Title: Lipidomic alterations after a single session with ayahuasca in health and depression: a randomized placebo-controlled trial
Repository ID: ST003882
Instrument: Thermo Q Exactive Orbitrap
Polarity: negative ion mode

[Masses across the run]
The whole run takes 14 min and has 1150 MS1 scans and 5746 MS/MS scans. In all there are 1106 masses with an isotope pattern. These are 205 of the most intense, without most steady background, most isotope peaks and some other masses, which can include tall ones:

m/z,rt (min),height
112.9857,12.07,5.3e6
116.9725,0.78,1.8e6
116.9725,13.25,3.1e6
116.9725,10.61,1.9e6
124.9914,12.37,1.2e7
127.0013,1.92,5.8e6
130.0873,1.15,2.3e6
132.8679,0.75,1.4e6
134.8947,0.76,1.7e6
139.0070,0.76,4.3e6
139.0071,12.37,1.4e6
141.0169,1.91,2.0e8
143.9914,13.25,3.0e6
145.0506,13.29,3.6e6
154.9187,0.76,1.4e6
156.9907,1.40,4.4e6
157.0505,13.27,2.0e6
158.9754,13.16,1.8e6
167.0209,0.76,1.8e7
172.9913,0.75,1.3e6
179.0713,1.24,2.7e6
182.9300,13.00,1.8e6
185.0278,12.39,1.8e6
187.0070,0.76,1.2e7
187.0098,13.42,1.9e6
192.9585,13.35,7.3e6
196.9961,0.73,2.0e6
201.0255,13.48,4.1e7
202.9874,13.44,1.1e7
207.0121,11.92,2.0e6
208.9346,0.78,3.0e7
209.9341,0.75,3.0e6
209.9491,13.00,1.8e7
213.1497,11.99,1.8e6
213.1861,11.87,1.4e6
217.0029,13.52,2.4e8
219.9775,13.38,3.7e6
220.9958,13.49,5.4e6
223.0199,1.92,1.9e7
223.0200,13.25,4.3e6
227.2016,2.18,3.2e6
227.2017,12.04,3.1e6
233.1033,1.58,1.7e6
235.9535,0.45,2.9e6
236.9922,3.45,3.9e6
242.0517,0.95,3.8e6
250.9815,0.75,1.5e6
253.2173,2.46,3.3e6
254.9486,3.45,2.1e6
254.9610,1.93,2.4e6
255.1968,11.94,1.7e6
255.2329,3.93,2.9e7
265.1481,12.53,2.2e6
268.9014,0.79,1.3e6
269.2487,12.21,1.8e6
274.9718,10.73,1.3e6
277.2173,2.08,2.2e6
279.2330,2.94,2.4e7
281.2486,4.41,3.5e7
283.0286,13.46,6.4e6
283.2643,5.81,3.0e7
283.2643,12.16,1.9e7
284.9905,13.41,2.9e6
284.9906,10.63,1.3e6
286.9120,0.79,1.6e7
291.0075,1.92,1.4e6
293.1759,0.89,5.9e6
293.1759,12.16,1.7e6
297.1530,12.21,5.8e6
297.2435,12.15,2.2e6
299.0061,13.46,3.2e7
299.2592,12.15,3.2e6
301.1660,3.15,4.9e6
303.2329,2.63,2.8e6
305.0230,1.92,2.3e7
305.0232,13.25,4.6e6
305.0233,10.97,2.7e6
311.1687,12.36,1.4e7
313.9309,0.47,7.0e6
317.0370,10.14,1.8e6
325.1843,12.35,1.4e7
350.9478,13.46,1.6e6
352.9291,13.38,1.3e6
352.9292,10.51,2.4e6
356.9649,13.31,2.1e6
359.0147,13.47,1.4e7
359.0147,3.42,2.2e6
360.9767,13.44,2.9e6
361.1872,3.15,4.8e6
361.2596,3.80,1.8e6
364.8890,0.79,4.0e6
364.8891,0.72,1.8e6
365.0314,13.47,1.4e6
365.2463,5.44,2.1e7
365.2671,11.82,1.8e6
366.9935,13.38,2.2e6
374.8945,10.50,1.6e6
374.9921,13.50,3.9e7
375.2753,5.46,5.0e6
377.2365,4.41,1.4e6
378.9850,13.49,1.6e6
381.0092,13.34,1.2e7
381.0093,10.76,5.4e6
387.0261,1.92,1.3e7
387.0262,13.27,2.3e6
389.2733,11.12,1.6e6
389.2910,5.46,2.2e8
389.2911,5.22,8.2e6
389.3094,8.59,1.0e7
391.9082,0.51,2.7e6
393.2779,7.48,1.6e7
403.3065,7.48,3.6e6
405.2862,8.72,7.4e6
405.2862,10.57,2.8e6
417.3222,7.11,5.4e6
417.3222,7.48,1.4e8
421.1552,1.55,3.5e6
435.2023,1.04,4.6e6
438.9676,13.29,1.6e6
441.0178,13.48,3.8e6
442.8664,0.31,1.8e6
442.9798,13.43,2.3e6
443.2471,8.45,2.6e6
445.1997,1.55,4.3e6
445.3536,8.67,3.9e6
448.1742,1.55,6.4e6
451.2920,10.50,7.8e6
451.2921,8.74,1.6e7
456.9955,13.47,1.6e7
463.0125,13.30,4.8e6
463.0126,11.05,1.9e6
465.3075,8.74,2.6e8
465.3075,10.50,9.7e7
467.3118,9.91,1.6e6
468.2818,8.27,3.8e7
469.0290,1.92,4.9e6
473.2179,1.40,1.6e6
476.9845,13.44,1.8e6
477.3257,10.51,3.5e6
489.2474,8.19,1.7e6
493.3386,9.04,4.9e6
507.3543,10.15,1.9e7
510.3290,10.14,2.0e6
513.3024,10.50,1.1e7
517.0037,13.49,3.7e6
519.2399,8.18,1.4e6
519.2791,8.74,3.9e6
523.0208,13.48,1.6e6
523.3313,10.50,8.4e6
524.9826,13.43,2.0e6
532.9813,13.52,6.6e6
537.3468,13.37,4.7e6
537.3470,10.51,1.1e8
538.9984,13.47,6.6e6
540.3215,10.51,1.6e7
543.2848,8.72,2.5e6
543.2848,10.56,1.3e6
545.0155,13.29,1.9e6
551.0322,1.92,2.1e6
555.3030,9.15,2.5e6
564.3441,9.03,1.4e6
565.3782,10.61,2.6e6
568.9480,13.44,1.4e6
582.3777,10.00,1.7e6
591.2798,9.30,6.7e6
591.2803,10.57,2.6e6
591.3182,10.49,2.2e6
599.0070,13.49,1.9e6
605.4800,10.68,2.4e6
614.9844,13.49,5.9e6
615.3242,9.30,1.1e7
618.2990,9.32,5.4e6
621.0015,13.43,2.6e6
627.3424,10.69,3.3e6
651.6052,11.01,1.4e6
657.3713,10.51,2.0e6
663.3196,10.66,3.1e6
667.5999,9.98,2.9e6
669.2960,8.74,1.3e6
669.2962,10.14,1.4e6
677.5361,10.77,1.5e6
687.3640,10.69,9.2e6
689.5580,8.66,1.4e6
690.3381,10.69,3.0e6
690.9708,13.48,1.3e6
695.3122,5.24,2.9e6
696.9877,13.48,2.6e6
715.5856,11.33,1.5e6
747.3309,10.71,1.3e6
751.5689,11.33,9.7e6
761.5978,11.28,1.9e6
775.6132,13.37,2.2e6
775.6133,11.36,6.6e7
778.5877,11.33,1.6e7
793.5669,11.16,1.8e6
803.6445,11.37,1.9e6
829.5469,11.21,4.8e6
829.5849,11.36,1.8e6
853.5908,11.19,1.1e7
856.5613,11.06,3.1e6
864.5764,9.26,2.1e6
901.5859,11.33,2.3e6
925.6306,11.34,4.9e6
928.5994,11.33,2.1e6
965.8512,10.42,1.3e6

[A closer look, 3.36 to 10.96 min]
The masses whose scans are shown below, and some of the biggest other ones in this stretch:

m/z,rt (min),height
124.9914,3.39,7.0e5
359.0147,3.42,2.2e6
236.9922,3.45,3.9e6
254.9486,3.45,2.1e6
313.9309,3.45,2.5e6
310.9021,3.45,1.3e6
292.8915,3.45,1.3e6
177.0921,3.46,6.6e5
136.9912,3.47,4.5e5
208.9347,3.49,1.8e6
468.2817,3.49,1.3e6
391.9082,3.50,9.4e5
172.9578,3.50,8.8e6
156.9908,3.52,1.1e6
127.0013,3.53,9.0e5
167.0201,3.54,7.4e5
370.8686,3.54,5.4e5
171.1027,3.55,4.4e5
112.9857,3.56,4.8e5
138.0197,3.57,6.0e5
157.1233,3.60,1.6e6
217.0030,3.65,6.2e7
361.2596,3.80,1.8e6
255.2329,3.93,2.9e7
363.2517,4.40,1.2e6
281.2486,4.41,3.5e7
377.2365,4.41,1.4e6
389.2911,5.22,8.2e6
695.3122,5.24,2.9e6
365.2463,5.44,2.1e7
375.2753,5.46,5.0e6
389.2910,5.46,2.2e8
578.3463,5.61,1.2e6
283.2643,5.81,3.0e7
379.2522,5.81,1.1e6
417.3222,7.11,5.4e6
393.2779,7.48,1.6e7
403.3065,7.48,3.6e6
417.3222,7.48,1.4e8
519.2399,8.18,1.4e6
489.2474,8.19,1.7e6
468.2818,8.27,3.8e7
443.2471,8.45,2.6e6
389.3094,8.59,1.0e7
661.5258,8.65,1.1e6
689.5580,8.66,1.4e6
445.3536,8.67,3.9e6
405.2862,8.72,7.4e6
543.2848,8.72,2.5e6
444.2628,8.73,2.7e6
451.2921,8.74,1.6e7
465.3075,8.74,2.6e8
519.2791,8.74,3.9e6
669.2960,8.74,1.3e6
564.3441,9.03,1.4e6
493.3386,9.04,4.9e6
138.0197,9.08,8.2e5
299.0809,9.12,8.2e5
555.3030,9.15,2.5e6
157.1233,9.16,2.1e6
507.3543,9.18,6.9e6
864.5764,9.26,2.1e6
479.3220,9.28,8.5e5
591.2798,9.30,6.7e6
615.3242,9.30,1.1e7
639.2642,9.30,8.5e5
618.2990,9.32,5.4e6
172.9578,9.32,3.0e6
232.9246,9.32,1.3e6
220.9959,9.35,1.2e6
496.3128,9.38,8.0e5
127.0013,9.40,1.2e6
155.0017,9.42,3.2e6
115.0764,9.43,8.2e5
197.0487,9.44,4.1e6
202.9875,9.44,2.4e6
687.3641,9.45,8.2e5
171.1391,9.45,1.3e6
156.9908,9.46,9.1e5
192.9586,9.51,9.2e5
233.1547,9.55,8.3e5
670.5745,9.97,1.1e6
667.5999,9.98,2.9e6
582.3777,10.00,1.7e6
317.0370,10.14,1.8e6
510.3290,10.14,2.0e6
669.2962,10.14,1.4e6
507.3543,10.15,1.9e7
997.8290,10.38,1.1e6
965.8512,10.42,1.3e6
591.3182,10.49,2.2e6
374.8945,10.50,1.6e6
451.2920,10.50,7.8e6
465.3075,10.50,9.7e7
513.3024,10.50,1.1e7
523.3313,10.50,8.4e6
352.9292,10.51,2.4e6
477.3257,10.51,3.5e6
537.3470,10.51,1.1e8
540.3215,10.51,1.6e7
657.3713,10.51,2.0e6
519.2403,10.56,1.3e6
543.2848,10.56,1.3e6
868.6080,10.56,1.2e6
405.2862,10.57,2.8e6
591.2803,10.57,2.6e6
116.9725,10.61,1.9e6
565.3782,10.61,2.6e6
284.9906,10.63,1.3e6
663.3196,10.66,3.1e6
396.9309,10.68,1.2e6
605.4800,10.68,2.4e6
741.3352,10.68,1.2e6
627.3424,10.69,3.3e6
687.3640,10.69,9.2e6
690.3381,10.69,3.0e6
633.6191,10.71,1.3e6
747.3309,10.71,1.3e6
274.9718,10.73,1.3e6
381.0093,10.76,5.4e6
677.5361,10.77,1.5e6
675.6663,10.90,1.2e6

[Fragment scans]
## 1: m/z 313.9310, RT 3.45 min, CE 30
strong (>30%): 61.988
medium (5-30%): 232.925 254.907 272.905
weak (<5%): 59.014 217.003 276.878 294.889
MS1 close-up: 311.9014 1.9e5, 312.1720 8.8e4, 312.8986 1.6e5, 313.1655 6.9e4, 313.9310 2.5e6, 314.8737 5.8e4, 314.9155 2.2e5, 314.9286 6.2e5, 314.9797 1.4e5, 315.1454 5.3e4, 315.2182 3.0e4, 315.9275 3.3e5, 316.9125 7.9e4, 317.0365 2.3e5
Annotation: Reads as salt cluster ion (C2H8NO8SNa3K-).

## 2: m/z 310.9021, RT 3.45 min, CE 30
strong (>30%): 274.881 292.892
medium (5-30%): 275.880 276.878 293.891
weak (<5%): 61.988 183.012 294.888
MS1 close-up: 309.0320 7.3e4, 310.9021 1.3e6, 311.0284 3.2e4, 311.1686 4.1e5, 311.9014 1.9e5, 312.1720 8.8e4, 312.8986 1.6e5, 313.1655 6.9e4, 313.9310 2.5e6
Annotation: Reads as inorganic or metal-containing ion.

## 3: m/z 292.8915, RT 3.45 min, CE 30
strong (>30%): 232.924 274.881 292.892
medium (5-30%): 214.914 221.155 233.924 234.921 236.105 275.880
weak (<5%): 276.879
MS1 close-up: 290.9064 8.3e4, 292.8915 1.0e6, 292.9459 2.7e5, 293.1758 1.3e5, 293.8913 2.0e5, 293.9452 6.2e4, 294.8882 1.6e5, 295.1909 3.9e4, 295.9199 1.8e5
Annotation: Reads as inorganic or metal-containing ion.

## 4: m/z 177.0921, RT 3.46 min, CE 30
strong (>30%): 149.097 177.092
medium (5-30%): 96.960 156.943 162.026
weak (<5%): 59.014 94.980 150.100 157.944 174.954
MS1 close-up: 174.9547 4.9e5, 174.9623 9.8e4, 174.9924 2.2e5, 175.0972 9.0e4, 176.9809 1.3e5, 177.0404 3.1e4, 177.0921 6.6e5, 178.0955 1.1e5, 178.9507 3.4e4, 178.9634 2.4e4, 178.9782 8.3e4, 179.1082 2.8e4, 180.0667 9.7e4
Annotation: Likely formula C11H14O2 ([M-H]-, ion C11H13O2-).

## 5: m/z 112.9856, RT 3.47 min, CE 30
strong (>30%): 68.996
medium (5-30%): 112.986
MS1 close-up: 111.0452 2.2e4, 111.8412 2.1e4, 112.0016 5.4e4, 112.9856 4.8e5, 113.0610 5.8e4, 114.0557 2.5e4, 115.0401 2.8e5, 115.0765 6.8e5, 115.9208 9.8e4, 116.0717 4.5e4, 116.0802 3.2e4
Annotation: [M-H]- of C2HF3O2; best candidate, uncertain: Trifluoroacetic acid, O=C(O)C(F)(F)F. Class: Carboxylic acids and derivatives.
Annotated peaks: m/z 112.986 C2F3O2- (precursor) | m/z 68.996 CF3-
Possible structures for C2HF3O2 [M-H]- (probability): 0.69 Trifluoroacetic acid, O=C(O)C(F)(F)F | 0.31 something else

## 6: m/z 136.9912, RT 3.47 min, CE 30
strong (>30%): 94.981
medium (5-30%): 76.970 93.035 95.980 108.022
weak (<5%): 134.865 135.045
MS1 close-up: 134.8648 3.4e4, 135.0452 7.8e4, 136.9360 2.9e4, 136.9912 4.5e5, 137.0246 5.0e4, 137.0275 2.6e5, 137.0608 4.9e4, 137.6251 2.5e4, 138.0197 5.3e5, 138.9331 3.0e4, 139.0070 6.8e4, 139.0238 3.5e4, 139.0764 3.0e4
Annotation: Reads as inorganic or metal-containing ion.

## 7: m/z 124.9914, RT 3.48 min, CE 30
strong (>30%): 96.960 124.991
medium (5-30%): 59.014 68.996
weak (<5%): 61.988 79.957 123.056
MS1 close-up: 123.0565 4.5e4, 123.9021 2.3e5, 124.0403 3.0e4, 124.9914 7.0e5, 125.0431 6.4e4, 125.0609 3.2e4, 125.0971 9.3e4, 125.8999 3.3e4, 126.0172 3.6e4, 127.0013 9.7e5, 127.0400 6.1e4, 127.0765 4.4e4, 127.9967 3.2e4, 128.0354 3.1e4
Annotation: Likely Ethyl sulfate, CCOS(=O)(=O)O (C2H6O4S, [M-H]-). Class: Organic sulfuric acids and derivatives.
Annotated peaks: m/z 124.991 C2H5O4S- (precursor) | m/z 96.960 HO4S- hydrogen sulfate | m/z 59.014 C2H3O2-
Possible structures for C2H6O4S [M-H]- (probability): 0.88 Ethyl sulfate, CCOS(=O)(=O)O | 0.12 something else

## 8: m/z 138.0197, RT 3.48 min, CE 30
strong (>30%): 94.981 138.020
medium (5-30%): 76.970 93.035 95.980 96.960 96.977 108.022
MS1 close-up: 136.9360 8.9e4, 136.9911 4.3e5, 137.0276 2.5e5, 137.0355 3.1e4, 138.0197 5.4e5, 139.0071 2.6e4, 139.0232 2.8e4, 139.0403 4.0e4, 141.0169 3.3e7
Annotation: Ion formula C6H4NO3-; adduct and structure open. Much of the strong signal is not assigned to this ion.

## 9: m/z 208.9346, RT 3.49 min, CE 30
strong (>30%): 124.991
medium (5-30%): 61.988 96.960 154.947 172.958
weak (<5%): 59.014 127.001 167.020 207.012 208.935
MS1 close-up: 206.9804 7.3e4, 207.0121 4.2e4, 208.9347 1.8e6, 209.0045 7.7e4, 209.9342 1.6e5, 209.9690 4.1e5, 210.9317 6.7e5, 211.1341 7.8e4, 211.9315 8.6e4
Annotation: Tentative formulas, best first: C5H3Cl2N2OS-, score 0.37. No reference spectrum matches.

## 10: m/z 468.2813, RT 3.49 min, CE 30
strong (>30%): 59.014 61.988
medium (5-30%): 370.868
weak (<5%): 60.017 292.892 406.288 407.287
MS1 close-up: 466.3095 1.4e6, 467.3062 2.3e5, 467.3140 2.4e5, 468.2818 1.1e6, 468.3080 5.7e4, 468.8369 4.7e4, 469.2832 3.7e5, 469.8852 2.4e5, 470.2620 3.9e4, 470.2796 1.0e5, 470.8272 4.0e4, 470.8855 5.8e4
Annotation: Fragments with one fitting formula: 59.014 C2H3O2-. Tentative formulas, best first: C21H42NO10-, score 0.78. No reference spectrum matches.

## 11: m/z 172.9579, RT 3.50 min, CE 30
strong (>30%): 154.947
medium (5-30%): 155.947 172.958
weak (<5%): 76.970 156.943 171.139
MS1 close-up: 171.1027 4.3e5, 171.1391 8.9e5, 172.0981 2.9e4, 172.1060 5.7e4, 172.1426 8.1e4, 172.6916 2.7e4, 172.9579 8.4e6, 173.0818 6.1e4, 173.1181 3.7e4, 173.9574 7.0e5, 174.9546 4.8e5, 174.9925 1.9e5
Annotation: Precursor loses H2O to 154.947. Tentative formulas, best first: C5H2ClN2OS-, score 0.40. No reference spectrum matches.

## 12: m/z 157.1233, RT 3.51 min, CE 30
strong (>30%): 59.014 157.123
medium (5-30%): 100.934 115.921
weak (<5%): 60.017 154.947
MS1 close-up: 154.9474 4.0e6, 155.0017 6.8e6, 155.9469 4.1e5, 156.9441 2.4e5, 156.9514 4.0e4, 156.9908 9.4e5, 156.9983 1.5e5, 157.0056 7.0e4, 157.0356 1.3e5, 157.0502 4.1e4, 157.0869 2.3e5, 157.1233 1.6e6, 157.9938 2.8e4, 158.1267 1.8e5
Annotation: [M-H]- of C9H18O2; best candidate, uncertain: Heptyl acetate, CCCCCCCOC(C)=O. Class: Carboxylic acids and derivatives. The spectrum may be mixed.
Annotated peaks: m/z 157.123 C9H17O2- (precursor) | m/z 59.014 C2H3O2-
Possible structures for C9H18O2 [M-H]- (probability): 0.66 Heptyl acetate, CCCCCCCOC(C)=O | 0.34 something else

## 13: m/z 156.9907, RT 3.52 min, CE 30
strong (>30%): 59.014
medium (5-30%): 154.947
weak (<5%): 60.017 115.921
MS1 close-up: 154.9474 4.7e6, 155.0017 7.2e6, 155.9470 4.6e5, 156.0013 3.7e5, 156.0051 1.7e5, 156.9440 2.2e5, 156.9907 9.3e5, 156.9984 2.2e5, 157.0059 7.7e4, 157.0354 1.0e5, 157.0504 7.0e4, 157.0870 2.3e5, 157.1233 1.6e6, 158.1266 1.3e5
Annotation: Precursor loses H3PO4 to 59.014. Fragments with one fitting formula: 59.014 C2H3O2-. No confident formula. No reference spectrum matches. The spectrum may be mixed.

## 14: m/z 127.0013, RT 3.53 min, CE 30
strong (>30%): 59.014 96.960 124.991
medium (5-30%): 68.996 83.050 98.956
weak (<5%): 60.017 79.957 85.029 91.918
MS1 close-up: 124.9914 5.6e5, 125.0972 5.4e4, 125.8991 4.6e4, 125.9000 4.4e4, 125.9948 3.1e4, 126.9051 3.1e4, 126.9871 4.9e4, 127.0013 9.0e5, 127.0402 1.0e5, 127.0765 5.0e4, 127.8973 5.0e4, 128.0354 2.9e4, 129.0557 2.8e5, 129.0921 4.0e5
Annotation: Fragments with one fitting formula: 59.014 C2H3O2-. No confident formula. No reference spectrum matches.

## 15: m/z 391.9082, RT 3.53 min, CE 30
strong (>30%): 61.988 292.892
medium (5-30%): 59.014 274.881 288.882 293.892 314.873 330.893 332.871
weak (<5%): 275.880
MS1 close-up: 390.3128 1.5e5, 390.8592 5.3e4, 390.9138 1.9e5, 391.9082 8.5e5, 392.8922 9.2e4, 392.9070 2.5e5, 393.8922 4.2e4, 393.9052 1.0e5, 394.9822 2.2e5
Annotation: Reads as inorganic or metal-containing ion.

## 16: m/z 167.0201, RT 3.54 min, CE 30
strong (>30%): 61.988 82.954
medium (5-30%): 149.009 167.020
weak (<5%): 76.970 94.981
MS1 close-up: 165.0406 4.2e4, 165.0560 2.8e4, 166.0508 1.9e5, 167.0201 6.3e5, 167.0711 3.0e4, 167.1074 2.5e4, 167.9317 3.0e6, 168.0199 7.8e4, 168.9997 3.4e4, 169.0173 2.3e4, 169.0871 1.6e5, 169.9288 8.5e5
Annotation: Reads as magnesium adduct ion (MgC3H10NO3Cl-).

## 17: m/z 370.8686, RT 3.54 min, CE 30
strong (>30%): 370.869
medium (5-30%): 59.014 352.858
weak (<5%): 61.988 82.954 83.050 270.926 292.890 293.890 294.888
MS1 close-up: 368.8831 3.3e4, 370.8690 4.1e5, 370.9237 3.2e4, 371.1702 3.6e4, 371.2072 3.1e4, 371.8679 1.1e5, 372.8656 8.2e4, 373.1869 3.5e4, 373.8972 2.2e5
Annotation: Reads as salt cluster ion (C2H4N2O10Cl2Na2K-).

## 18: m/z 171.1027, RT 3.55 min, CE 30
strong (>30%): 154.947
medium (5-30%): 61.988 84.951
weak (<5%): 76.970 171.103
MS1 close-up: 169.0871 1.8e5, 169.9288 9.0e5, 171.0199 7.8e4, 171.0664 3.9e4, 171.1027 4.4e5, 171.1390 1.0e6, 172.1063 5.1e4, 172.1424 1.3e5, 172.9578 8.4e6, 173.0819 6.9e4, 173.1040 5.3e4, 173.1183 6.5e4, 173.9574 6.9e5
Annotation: Ion formula probably C9H15O3-. Much of the strong signal is not assigned to this ion. The spectrum may be mixed.

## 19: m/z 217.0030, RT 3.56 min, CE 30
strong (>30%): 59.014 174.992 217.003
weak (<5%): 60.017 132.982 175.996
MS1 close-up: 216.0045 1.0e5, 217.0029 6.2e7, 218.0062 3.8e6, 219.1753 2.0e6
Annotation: Precursor loses C2H2O to 174.992. Fragments with one fitting formula: 59.014 C2H3O2-. No confident formula. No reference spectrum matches.

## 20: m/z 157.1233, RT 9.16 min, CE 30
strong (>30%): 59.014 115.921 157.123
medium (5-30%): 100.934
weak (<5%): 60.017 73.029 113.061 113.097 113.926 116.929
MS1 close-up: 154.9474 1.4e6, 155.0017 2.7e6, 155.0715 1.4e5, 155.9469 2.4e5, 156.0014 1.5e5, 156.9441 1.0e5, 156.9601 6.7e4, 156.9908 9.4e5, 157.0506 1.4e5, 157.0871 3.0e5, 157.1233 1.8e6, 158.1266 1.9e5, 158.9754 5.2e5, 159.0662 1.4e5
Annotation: Likely formula C9H18O2 ([M-H]-, ion C9H17O2-).
Annotated peaks: m/z 157.123 C9H17O2- (precursor) | m/z 59.014 C2H3O2-

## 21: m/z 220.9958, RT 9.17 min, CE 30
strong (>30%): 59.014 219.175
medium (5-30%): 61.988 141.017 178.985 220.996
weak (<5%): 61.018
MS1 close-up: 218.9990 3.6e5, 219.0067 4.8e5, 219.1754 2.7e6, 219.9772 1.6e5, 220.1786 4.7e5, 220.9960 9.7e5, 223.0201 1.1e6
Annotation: Precursor loses C2H2O to 178.985. Fragments with one fitting formula: 59.014 C2H3O2-. No confident formula. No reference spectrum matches.

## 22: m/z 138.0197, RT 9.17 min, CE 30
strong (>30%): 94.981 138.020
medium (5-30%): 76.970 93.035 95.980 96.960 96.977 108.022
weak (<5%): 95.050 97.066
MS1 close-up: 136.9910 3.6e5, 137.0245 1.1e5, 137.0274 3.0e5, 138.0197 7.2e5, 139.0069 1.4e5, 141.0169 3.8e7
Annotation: Ion formula C6H4NO3-; adduct and structure open. Much of the strong signal is not assigned to this ion.

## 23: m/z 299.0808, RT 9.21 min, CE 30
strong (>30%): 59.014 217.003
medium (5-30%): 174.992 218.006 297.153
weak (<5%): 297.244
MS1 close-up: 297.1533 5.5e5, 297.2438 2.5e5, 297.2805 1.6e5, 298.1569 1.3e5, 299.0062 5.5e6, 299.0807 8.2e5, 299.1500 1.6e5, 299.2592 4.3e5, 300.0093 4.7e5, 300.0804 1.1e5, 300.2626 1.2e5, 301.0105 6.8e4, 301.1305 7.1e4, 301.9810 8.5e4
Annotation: Tentative formulas, best first: C10H19O8S-, score 0.91. If C10H19O8S-: fragment formulas: 217.003 C4H9O8S-, 174.992 C2H7O7S-, 59.014 C2H3O2-. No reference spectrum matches. The spectrum may be mixed.

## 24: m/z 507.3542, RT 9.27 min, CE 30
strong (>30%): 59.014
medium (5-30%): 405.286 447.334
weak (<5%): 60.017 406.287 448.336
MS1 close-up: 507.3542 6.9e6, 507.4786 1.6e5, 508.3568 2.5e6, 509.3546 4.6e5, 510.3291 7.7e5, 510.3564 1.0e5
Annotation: Tentative formulas, best first: C26H51O9-, score 0.87. If C26H51O9-: peaks explained: 447.334 C24H47O7-, 405.286 C21H41O7-, 59.014 C2H3O2-. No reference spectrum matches.

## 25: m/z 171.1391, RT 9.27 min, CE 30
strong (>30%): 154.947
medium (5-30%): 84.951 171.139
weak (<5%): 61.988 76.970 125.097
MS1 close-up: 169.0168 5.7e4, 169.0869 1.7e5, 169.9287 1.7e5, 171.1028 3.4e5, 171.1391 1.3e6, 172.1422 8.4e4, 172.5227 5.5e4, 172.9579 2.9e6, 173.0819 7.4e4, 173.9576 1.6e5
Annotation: Likely formula C10H20O2 ([M-H]-, ion C10H19O2-). Much of the strong signal is not assigned to this ion.

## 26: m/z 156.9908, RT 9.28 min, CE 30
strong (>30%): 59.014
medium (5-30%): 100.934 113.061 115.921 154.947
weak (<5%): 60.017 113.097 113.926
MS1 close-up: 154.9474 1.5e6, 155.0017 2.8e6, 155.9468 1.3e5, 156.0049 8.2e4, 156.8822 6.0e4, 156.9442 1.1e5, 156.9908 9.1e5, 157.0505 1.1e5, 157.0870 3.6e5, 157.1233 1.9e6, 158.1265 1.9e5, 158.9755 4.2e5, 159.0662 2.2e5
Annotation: Precursor loses H3PO4 to 59.014. Fragments with one fitting formula: 59.014 C2H3O2-. No confident formula. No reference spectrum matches. The spectrum may be mixed.

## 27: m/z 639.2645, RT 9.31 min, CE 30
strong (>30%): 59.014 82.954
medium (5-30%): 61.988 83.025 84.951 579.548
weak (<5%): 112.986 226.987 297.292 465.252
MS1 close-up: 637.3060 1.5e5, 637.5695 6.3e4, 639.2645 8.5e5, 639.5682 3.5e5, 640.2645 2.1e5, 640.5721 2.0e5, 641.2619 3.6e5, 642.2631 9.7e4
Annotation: Fragments with one fitting formula: 83.025 C3H3N2O-, 59.014 C2H3O2-. No confident formula. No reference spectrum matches.

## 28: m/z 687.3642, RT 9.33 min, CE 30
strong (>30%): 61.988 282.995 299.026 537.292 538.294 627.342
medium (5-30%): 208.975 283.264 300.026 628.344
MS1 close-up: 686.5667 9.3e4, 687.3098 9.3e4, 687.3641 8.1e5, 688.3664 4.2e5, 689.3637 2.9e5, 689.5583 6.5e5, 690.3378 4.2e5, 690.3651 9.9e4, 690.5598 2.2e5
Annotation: Precursor loses C2H4O2 to 627.342. No confident formula. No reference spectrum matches.

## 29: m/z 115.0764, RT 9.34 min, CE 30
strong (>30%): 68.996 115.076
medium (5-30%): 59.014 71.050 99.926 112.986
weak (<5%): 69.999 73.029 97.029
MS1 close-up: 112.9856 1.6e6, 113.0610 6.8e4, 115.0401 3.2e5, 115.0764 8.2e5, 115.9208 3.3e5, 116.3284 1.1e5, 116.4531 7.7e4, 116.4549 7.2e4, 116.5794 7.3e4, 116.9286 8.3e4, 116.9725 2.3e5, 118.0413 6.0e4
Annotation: Likely formula C6H12O2 ([M-H]-, ion C6H11O2-). Much of the strong signal is not assigned to this ion.

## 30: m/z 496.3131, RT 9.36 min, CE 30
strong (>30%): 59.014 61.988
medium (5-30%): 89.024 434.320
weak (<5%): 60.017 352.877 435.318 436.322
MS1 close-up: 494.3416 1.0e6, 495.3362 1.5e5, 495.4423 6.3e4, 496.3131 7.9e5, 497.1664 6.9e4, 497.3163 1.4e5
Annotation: Tentative formulas, best first: C23H46NO10-, score 0.81. If C23H46NO10-: assigned ions: 89.024 C3H5O3-, 59.014 C2H3O2-. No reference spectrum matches.

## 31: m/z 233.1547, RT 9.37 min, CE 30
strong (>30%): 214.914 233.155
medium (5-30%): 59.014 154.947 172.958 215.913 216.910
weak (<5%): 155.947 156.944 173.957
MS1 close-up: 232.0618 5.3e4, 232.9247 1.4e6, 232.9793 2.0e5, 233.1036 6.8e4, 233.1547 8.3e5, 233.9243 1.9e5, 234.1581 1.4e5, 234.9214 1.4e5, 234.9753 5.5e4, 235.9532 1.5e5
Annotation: Reads as inorganic or metal-containing ion. The spectrum may be mixed.

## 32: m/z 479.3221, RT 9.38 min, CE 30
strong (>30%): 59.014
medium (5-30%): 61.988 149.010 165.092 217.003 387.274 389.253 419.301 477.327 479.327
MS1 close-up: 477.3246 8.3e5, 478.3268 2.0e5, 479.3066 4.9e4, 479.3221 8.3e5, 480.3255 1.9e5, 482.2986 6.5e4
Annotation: Precursor loses C2H4O2 to 419.301. Tentative formulas, best first: C24H47O9-, score 0.78. If C24H47O9-: assigned ions: 419.301 C22H43O7-, 389.253 C20H37O7-, 387.274 C21H39O6-, 165.092 C10H13O2-, 149.010 C4H5O6-, 59.014 C2H3O2-. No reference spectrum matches.

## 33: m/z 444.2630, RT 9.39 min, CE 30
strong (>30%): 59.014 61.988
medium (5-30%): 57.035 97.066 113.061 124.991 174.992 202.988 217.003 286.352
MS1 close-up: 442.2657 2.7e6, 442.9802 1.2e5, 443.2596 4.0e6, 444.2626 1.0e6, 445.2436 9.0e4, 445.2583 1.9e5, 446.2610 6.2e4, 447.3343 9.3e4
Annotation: Fragments with one fitting formula: 113.061 C6H9O2-, 97.066 C6H9O-, 59.014 C2H3O2-, 57.035 C3H5O-. No confident formula. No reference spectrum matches.

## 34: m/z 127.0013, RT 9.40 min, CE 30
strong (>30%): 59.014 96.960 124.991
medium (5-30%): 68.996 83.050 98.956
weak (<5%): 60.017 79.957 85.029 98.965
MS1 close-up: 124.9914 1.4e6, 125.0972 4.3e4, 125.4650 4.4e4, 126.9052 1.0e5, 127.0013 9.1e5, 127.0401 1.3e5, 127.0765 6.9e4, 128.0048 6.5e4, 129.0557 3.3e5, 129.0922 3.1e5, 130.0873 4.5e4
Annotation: Fragments with one fitting formula: 59.014 C2H3O2-. No confident formula. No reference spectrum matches.

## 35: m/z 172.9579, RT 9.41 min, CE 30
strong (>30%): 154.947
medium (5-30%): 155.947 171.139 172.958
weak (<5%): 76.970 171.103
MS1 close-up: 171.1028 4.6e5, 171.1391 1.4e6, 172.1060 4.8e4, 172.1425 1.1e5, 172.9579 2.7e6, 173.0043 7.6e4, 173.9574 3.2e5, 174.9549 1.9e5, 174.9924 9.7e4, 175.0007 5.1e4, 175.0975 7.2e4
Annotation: Precursor loses H2O to 154.947. Tentative formulas, best first: C5H2ClN2OS-, score 0.44. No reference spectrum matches.

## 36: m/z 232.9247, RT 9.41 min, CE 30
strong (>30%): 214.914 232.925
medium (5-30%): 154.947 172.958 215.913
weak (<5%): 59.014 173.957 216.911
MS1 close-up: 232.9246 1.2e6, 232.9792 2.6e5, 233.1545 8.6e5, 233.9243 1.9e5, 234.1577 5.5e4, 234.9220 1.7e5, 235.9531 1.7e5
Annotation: Reads as inorganic or metal-containing ion.

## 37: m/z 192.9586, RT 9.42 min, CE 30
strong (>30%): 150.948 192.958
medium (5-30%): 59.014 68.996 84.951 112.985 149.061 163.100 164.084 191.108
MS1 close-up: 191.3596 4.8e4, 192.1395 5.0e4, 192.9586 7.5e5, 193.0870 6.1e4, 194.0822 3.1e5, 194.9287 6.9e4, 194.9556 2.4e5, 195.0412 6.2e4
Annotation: Reads as inorganic or metal-containing ion.

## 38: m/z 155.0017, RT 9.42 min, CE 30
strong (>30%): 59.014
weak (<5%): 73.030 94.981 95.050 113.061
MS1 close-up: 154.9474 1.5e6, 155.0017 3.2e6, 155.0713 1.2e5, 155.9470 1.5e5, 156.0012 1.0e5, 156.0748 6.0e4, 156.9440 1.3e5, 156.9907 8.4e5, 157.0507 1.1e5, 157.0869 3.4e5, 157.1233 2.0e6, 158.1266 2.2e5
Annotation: Fragments with one fitting formula: 59.014 C2H3O2-. Tentative formulas, best first: C3H7O5S-, score 0.75. If right, neutral C3H8O5S, [M-H]-. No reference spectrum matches.

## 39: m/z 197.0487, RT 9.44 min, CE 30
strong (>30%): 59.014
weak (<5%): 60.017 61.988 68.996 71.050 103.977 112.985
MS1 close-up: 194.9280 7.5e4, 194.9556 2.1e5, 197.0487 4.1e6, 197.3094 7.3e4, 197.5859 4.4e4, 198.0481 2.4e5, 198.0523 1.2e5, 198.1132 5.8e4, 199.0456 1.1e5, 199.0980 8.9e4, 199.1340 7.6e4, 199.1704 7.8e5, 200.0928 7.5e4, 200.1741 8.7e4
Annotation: Fragments with one fitting formula: 59.014 C2H3O2-. Tentative formulas, best first: C6H13O5S-, score 0.91; C8H10N2O2P-, score 0.09. If right, neutral C6H14O5S, [M-H]-. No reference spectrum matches.

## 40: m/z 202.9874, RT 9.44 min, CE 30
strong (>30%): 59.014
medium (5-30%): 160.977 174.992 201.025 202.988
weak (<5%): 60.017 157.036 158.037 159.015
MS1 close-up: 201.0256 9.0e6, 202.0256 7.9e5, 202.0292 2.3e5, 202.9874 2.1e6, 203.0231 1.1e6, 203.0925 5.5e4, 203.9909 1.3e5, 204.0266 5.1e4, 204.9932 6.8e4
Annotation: Precursor loses CO to 174.992. Fragments with one fitting formula: 59.014 C2H3O2-. Tentative formulas, best first: C3H9O6P2-, score 0.18. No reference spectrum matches.

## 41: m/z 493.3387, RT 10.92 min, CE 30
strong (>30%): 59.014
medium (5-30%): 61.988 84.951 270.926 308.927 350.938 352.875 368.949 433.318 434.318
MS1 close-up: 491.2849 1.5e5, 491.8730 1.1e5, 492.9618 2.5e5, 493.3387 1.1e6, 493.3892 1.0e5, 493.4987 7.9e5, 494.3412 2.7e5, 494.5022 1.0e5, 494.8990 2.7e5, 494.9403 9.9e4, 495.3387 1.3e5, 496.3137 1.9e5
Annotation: Fragments with one fitting formula: 59.014 C2H3O2-. No confident formula. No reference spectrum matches. The spectrum may be mixed.

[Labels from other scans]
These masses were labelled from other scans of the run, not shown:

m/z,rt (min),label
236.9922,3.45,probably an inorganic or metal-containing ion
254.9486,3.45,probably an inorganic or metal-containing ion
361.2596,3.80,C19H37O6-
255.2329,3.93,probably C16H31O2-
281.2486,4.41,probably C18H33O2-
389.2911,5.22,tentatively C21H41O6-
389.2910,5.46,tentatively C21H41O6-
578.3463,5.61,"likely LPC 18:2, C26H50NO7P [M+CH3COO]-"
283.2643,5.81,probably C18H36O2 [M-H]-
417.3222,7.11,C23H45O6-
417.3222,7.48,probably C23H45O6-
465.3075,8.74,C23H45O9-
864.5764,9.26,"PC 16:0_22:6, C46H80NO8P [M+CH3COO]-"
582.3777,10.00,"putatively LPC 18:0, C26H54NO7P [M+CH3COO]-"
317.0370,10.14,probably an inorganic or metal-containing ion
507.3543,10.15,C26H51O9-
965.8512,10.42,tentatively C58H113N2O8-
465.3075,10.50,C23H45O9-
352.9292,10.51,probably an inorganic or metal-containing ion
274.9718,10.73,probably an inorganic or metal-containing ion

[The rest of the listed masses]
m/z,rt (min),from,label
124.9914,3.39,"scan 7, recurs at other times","likely Ethyl sulfate, C2H6O4S [M-H]- (perhaps background, or a peak's tail)"
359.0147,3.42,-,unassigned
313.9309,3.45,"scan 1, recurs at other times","probably a salt cluster ion (perhaps background, or a peak's tail)"
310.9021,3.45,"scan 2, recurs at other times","probably an inorganic or metal-containing ion (perhaps background, or a peak's tail)"
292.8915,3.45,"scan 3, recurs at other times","probably an inorganic or metal-containing ion (perhaps background, or a peak's tail)"
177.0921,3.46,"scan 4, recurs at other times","probably C11H14O2 [M-H]- (perhaps background, or a peak's tail)"
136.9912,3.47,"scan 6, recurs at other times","probably an inorganic or metal-containing ion (perhaps background, or a peak's tail)"
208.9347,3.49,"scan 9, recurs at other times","unassigned (perhaps background, or a peak's tail)"
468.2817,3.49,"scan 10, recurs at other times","unassigned (perhaps background, or a peak's tail)"
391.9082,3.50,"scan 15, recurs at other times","probably an inorganic or metal-containing ion (perhaps background, or a peak's tail)"
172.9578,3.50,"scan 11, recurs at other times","unassigned (perhaps background, or a peak's tail)"
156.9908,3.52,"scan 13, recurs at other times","unassigned (perhaps background, or a peak's tail)"
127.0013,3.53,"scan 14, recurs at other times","unassigned (perhaps background, or a peak's tail)"
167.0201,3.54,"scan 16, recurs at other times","probably a magnesium adduct ion (perhaps background, or a peak's tail)"
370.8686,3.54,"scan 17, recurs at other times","probably a salt cluster ion (perhaps background, or a peak's tail)"
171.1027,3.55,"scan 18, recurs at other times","tentatively C9H15O3- (the spectrum may be mixed) (perhaps background, or a peak's tail)"
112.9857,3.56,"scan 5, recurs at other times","tentatively Trifluoroacetic acid, C2HF3O2 [M-H]-, usually a lab contaminant (perhaps background, or a peak's tail)"
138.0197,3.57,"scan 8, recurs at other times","probably C6H4NO3- (the spectrum may be mixed) (perhaps background, or a peak's tail)"
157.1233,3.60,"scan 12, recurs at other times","tentatively Heptyl acetate, C9H18O2 [M-H]- (the spectrum may be mixed) (perhaps background, or a peak's tail)"
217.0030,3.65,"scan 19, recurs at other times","unassigned (perhaps background, or a peak's tail)"
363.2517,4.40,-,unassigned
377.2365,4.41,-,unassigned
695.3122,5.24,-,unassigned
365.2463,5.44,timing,probably [M+Cl]- of the molecule that gives 389.2910 (tentatively C19H38O4)
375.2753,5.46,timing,probably [M+HCOO]- of the molecule that gives 389.2910 (tentatively C19H38O4)
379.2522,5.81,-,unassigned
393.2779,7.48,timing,probably [M+Cl]- of the molecule that gives 417.3222 (C21H42O4)
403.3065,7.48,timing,probably [M+HCOO]- of the molecule that gives 417.3222 (C21H42O4)
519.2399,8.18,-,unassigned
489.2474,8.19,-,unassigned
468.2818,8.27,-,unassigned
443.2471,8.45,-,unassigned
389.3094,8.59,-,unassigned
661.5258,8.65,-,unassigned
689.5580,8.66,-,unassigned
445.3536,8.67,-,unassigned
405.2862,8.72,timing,probably [M-H]- of the molecule that gives 465.3075 (C21H42O7)
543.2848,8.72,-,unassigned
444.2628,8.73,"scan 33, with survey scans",probably an isotope peak of 441.2632
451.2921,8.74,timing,probably [M+HCOO]- of the molecule that gives 465.3075 (C21H42O7)
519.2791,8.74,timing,probably [M+CF3COO]- of the molecule that gives 465.3075 (C21H42O7)
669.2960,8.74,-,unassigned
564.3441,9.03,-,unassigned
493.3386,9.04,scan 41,unassigned
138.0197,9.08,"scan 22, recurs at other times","probably C6H4NO3- (the spectrum may be mixed) (perhaps background, or a peak's tail)"
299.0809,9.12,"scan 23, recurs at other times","unassigned (perhaps background, or a peak's tail)"
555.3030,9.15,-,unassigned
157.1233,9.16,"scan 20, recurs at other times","probably C9H18O2 [M-H]- (perhaps background, or a peak's tail)"
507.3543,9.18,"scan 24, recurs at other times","unassigned (perhaps background, or a peak's tail)"
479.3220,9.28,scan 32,unassigned
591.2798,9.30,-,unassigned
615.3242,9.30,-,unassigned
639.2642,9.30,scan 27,unassigned
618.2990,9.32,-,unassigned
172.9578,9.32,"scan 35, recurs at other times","unassigned (perhaps background, or a peak's tail)"
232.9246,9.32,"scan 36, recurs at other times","probably an inorganic or metal-containing ion (perhaps background, or a peak's tail)"
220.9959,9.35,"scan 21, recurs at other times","unassigned (perhaps background, or a peak's tail)"
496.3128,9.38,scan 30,unassigned
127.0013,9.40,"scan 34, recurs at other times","unassigned (perhaps background, or a peak's tail)"
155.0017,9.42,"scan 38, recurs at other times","unassigned (perhaps background, or a peak's tail)"
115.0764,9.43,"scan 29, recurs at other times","probably C6H12O2 [M-H]- (the spectrum may be mixed) (perhaps background, or a peak's tail)"
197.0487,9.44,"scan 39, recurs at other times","unassigned (perhaps background, or a peak's tail)"
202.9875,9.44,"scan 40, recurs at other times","unassigned (perhaps background, or a peak's tail)"
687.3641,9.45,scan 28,unassigned
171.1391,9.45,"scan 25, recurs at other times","probably C10H20O2 [M-H]- (the spectrum may be mixed) (perhaps background, or a peak's tail)"
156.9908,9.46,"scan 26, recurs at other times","unassigned (perhaps background, or a peak's tail)"
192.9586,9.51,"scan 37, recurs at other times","probably an inorganic or metal-containing ion (perhaps background, or a peak's tail)"
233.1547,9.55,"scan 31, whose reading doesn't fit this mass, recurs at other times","unassigned (perhaps background, or a peak's tail)"
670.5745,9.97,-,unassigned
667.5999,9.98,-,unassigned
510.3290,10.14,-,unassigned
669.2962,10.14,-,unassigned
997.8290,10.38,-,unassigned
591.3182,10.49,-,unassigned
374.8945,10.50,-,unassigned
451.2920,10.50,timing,probably [M+HCOO]- of the molecule that gives 465.3075 (C21H42O7)
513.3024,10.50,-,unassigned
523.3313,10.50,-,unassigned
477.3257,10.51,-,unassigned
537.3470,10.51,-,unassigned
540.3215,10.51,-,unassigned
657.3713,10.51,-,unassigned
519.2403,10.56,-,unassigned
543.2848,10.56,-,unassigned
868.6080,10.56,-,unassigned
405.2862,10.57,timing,probably [M-H]- of the molecule that gives 465.3075 (C21H42O7)
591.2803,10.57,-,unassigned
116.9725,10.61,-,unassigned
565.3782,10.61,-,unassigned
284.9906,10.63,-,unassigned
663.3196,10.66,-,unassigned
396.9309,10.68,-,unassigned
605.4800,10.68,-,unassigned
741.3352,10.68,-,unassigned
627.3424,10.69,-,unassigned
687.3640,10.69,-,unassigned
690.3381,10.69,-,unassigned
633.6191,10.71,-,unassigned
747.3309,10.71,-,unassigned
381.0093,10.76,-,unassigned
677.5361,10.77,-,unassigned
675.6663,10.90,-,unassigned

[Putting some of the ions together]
- At 5.46 min, 3 masses probably come from one molecule, C19H38O4: 389.2910 [M+CH3COO]-, 375.2753 [M+HCOO]- and 365.2463 [M+Cl]-.
- At 7.48 min, 3 masses probably come from one molecule, C21H42O4: 417.3222 [M+CH3COO]-, 403.3065 [M+HCOO]- and 393.2779 [M+Cl]-.
- At 8.74 min, 4 masses probably come from one molecule, C21H42O7: 465.3075 [M+CH3COO]-, 405.2862 [M-H]-, 451.2921 [M+HCOO]- and 519.2791 [M+CF3COO]-.
- At 10.50 min, 3 masses probably come from one molecule, C21H42O7: 465.3075 [M+CH3COO]-, 405.2862 [M-H]- and 451.2920 [M+HCOO]-.